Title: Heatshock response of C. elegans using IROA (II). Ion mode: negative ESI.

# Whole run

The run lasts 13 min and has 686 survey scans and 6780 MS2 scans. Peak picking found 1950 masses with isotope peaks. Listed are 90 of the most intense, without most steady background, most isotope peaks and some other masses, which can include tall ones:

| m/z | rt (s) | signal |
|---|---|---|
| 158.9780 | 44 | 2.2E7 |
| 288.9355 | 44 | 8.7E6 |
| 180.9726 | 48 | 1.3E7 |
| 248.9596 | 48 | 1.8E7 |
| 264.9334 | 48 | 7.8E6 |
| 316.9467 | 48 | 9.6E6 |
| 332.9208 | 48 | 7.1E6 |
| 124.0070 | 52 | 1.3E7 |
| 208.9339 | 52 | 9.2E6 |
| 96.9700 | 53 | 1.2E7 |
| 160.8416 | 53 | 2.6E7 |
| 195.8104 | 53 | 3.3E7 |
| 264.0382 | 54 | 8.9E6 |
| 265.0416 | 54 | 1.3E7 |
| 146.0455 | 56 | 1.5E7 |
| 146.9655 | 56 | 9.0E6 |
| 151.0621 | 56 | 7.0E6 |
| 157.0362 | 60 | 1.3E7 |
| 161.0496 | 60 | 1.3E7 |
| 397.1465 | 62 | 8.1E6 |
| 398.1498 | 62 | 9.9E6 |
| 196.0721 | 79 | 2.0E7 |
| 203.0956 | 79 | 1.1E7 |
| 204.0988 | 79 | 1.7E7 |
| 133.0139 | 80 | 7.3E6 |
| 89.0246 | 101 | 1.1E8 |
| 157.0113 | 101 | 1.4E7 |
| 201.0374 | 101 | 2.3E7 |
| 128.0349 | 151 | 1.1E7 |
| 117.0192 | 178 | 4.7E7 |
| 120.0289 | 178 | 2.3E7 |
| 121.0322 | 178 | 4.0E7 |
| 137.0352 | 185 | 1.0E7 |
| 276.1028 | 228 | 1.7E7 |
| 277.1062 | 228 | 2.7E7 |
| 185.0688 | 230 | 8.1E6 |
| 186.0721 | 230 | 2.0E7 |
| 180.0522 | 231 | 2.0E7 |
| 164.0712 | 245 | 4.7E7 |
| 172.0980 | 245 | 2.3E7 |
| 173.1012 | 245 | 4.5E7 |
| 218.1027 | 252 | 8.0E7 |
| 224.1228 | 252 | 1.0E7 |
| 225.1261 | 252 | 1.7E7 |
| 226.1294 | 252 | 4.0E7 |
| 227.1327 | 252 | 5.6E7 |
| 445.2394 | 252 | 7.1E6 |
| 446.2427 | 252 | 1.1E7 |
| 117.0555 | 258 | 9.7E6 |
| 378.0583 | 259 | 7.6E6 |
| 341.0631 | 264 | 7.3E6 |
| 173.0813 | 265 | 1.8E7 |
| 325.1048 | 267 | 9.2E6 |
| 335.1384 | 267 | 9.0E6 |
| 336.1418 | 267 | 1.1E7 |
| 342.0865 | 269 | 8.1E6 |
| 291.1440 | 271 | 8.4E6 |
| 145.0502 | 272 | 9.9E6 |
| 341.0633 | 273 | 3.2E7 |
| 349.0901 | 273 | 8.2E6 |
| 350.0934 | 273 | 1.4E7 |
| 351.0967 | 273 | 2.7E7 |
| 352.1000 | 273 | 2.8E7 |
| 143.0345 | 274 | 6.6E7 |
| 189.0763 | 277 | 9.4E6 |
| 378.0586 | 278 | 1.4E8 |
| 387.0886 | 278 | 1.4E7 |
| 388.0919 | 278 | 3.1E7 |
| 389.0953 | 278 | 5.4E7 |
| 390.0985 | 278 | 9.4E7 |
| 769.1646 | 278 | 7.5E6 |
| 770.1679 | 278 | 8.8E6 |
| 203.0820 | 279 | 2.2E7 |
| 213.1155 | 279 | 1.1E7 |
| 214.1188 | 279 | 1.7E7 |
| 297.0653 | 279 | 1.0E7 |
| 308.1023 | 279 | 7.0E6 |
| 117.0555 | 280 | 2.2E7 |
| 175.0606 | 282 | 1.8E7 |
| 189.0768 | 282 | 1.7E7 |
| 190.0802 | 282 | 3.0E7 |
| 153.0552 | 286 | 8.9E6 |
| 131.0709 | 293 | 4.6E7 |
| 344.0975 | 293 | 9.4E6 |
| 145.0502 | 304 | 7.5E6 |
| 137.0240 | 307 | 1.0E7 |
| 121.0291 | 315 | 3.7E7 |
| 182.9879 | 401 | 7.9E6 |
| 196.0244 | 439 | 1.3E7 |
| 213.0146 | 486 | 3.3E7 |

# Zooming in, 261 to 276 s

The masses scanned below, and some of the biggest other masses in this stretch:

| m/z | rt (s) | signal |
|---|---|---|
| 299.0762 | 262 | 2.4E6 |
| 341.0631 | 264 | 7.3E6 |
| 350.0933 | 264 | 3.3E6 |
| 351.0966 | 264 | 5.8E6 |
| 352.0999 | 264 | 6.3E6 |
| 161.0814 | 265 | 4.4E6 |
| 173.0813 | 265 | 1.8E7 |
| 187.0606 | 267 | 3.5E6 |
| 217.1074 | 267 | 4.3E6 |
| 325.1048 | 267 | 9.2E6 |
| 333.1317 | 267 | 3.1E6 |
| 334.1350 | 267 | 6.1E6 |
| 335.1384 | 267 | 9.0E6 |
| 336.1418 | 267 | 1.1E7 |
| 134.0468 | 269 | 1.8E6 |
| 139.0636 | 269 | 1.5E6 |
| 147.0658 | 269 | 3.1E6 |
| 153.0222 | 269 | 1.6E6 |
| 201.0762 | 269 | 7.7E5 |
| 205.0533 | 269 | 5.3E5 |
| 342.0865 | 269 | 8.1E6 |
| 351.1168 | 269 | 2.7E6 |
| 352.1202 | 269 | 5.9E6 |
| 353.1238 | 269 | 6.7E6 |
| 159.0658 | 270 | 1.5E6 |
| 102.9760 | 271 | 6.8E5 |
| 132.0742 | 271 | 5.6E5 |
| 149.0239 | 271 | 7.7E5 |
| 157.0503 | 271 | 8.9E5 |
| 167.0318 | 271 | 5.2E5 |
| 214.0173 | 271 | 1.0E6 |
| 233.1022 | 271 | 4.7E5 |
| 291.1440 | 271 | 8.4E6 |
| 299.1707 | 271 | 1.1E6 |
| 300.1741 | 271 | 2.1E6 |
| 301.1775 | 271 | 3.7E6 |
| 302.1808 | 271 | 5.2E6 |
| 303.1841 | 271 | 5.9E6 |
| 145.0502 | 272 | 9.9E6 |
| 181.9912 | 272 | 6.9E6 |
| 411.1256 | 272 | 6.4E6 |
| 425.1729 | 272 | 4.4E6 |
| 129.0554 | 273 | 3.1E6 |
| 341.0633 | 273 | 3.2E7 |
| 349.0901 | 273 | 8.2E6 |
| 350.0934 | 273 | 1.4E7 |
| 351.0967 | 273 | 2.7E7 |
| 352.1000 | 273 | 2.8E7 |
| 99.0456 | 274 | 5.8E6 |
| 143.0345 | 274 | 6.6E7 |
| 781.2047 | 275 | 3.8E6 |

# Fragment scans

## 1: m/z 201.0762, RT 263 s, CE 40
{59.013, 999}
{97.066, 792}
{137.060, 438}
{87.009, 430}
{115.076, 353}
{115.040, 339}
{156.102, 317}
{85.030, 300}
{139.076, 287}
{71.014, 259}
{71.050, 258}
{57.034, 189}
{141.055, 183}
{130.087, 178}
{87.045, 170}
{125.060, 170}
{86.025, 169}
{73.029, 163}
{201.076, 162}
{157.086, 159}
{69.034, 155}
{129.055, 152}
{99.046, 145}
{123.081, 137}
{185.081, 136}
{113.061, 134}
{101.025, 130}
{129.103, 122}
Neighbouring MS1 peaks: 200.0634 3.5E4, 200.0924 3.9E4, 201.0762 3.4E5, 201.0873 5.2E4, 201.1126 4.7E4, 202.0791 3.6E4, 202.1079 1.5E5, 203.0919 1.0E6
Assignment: Composition C9H13O5-; not identified further.

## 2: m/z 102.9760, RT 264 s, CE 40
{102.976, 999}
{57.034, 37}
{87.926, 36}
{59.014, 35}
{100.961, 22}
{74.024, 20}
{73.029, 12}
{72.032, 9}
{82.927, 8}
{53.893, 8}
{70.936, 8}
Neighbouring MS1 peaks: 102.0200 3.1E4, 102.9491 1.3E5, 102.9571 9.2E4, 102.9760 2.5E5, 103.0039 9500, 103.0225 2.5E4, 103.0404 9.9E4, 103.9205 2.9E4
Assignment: Not annotated. The spectrum may be mixed.

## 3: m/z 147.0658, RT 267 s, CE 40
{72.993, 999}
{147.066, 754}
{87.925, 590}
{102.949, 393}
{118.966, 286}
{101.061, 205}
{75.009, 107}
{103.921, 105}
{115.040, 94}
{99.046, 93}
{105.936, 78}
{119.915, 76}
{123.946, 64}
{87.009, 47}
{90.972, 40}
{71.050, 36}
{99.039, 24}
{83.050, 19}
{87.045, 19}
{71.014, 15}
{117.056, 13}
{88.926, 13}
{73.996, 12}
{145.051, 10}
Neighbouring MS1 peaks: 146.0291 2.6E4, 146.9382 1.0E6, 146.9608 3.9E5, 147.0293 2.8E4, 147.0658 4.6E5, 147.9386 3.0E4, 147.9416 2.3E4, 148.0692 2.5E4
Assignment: Composition C6H11O4-; not identified further. The spectrum may be mixed.

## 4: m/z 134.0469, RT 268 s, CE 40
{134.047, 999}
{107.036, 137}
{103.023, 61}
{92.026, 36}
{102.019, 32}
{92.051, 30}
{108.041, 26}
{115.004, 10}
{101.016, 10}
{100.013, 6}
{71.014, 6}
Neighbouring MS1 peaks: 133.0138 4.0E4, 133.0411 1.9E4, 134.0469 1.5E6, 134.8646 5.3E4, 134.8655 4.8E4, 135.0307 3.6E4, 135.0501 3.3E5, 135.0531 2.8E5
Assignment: Precursor loses HCN to 107.036.

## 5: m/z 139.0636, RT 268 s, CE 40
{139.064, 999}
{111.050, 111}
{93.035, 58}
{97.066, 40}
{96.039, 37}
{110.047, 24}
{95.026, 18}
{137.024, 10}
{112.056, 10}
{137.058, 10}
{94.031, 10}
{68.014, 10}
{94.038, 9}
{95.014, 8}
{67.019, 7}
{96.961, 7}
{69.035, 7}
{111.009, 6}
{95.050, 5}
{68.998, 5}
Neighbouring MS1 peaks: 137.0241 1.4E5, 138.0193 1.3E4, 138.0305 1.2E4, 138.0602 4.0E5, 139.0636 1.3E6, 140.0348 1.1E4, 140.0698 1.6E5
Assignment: Unknown.

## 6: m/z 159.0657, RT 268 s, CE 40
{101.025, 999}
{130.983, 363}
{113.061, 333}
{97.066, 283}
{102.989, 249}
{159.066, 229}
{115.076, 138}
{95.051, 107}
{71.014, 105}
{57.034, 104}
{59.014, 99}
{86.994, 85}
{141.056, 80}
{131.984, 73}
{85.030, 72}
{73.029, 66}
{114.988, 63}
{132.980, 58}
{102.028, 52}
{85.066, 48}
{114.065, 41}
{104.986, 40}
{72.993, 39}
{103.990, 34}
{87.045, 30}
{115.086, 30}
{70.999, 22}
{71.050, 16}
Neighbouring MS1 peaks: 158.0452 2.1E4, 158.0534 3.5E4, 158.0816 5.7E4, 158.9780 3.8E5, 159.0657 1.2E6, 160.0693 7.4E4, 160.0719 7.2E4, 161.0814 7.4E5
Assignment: Assigned ions: 115.076 C6H11O2-, 113.061 C6H9O2-, 101.025 C4H5O3-, 97.066 C6H9O-, 95.051 C6H7O-, 71.014 C3H3O2-. Composition C7H11O4-; not identified further.

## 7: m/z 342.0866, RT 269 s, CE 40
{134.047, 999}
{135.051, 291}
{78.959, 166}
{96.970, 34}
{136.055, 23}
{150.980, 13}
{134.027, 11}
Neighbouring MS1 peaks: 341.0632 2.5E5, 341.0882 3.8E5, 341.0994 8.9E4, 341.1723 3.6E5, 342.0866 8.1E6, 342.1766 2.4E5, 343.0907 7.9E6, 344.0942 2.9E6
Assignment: Not annotated.

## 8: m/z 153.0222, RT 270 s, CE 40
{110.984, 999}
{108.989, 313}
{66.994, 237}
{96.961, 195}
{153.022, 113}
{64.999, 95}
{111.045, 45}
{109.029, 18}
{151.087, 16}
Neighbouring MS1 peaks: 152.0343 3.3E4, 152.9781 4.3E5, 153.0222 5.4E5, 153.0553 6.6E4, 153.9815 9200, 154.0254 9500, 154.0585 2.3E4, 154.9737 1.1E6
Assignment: Tentative composition C4H9O4S-. Much of the strong signal is not assigned to this ion. The spectrum may be mixed.

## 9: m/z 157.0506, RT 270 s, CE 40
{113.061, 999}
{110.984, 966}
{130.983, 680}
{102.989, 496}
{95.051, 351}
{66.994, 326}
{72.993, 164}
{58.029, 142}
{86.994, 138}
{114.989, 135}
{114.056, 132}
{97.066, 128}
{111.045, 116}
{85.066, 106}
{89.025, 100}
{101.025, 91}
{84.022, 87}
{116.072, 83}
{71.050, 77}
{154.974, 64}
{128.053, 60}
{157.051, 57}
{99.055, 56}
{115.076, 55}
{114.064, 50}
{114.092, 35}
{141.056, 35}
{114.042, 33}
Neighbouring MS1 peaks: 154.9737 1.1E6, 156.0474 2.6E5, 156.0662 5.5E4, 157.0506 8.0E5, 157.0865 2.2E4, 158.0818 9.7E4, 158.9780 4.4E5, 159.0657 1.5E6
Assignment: Precursor loses CO2 to 113.061, CH2O2 to 111.045. Assigned ions: 113.061 C6H9O2-, 95.051 C6H7O-, 72.993 C2HO3-. Tentative composition C7H9O4-. Much of the strong signal is not assigned to this ion.

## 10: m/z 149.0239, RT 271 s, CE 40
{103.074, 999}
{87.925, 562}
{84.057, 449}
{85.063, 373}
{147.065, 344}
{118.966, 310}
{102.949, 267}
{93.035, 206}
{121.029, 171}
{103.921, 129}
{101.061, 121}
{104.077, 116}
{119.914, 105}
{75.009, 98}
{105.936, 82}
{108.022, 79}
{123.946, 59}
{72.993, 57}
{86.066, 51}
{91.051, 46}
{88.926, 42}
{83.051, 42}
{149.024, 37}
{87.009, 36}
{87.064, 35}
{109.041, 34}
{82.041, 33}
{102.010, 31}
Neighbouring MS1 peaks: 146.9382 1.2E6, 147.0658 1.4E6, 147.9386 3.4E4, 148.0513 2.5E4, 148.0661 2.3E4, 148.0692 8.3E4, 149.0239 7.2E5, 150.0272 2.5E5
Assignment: Precursor loses CO to 121.029.

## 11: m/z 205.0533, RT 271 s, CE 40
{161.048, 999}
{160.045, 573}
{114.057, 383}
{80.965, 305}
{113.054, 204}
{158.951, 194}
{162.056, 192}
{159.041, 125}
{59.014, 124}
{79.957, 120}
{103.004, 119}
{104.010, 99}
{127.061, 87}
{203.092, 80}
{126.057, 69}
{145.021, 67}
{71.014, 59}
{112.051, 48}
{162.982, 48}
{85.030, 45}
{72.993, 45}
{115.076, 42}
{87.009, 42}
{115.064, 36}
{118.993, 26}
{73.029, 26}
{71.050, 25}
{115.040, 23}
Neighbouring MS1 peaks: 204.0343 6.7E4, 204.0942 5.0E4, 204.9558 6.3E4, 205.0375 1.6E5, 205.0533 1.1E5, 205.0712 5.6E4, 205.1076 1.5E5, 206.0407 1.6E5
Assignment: Unassigned. The spectrum may be mixed.

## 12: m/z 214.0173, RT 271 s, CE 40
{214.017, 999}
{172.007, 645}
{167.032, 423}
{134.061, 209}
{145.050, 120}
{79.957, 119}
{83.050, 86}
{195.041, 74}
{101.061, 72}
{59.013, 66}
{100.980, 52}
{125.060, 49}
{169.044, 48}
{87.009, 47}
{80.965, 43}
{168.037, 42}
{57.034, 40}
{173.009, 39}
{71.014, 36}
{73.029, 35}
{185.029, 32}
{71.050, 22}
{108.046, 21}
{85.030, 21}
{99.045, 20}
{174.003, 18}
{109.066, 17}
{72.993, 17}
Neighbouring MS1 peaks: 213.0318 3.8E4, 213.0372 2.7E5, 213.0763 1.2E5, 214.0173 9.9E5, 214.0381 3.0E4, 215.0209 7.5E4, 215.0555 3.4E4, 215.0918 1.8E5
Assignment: Precursor loses C2H2O to 172.007, SO3 to 134.061. Tentative composition C8H8NO4S-.
Chance of each structure for C8H9NO4S [M-H]-:
  4-acetamidobenzenesulfonic acid, CC(=O)Nc1ccc(S(=O)(=O)O)cc1: 0.37
  2-acetamidobenzenesulfonic acid, CC(=O)Nc1ccccc1S(=O)(=O)O: 0.04
  none of these: 0.59

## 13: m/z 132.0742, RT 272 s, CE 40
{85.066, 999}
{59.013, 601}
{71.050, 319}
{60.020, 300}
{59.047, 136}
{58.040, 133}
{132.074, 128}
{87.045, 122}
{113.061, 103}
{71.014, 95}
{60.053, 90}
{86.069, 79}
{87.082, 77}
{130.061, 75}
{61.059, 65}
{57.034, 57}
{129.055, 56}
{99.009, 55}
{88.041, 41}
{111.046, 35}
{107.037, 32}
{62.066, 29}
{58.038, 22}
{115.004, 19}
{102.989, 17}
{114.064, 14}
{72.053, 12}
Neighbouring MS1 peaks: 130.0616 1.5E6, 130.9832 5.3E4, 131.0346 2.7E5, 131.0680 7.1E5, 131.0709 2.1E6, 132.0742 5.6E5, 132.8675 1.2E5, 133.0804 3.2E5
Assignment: Composition C6H11O3-; not identified further. The selected precursor is its M+1 isotope peak.

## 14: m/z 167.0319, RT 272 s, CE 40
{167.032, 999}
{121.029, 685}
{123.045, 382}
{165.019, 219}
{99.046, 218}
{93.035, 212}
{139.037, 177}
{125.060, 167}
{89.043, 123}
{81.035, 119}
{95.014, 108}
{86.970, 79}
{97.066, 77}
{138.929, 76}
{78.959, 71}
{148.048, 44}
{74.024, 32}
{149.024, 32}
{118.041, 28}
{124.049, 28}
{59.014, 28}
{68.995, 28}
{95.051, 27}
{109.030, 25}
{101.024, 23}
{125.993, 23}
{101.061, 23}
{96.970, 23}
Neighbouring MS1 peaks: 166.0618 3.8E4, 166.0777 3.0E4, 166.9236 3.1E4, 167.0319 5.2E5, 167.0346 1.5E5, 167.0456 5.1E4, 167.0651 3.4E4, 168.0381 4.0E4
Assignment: Precursor loses CO to 139.037. Composition C6H8NaO4-; not identified further. This ion alone may not settle the call.

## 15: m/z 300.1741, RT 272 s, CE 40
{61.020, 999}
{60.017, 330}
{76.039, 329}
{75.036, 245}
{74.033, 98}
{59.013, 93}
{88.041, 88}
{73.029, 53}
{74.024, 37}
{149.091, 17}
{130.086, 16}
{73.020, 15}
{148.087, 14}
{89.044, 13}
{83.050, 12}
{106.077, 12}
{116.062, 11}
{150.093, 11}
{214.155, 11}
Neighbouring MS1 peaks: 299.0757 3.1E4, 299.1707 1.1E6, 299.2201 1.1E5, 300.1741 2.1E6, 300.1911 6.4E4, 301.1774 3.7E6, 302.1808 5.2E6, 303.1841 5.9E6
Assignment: No confident match or formula.

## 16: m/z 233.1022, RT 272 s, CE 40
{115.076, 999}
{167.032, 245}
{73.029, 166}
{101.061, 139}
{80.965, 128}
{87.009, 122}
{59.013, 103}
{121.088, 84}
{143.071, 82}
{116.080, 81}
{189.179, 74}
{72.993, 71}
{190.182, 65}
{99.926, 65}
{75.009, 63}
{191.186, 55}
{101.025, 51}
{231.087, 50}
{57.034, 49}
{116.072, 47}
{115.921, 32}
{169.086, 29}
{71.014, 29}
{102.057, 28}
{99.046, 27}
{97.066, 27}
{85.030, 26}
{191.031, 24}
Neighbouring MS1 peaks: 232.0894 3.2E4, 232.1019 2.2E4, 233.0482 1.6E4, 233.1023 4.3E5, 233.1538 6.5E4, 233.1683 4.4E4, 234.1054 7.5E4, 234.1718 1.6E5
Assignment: Precursor loses C5H8O4 to 101.061. Tentative composition C10H17O6-.

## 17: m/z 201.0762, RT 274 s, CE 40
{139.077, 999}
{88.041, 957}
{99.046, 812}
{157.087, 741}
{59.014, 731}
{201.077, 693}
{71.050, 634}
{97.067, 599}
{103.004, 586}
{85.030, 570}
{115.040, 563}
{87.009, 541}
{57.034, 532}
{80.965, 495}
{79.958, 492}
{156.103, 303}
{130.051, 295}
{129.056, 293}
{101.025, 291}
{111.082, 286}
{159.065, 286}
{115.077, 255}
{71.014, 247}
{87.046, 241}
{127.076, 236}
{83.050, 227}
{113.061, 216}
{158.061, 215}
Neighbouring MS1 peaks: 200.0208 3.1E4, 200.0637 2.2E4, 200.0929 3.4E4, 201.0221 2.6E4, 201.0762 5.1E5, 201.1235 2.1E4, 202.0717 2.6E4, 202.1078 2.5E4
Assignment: Composition C9H13O5-; not identified further.

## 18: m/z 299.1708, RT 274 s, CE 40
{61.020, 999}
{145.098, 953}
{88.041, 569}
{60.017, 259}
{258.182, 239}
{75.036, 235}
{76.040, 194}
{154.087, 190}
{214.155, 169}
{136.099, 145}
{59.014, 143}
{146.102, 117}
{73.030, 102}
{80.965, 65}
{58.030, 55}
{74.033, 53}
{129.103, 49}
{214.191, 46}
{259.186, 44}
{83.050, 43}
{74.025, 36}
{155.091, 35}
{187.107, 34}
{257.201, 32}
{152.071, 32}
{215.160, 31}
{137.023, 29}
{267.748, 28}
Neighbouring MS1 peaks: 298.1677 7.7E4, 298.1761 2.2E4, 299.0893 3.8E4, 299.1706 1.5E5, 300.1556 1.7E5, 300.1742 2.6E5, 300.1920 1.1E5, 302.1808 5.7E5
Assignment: No annotation.

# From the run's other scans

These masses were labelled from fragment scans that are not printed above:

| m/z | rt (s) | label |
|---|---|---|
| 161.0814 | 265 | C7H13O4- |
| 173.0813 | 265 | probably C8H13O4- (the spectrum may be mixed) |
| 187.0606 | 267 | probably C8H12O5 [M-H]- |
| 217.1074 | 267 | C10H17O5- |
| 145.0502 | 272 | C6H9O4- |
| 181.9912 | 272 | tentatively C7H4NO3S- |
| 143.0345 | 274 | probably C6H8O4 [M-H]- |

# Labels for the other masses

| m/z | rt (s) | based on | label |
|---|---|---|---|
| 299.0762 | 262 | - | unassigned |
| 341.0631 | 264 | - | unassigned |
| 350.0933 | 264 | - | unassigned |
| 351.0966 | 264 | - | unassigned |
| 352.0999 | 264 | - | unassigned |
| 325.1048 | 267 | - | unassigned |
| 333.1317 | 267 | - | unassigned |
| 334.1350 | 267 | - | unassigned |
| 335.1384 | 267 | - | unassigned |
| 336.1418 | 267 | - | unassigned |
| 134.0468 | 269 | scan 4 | unassigned |
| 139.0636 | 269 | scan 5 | unassigned |
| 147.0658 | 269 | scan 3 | probably C6H11O4- (the spectrum may be mixed) |
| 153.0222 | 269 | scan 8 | tentatively C4H9O4S- (the spectrum may be mixed) |
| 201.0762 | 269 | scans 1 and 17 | C9H13O5- |
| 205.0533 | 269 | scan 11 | unassigned |
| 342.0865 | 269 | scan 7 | unassigned |
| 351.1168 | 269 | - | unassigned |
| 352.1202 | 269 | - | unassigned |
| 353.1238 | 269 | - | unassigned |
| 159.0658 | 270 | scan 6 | C7H11O4- |
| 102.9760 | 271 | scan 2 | unassigned |
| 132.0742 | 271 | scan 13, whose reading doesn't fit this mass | unassigned |
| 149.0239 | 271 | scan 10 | unassigned |
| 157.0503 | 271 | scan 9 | tentatively C7H9O4- (the spectrum may be mixed) |
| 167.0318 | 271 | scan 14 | probably C6H8NaO4- |
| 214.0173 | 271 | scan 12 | tentatively C8H8NO4S- |
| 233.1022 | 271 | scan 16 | tentatively C10H17O6- |
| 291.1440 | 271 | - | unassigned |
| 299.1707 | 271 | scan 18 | unassigned |
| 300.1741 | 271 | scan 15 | unassigned |
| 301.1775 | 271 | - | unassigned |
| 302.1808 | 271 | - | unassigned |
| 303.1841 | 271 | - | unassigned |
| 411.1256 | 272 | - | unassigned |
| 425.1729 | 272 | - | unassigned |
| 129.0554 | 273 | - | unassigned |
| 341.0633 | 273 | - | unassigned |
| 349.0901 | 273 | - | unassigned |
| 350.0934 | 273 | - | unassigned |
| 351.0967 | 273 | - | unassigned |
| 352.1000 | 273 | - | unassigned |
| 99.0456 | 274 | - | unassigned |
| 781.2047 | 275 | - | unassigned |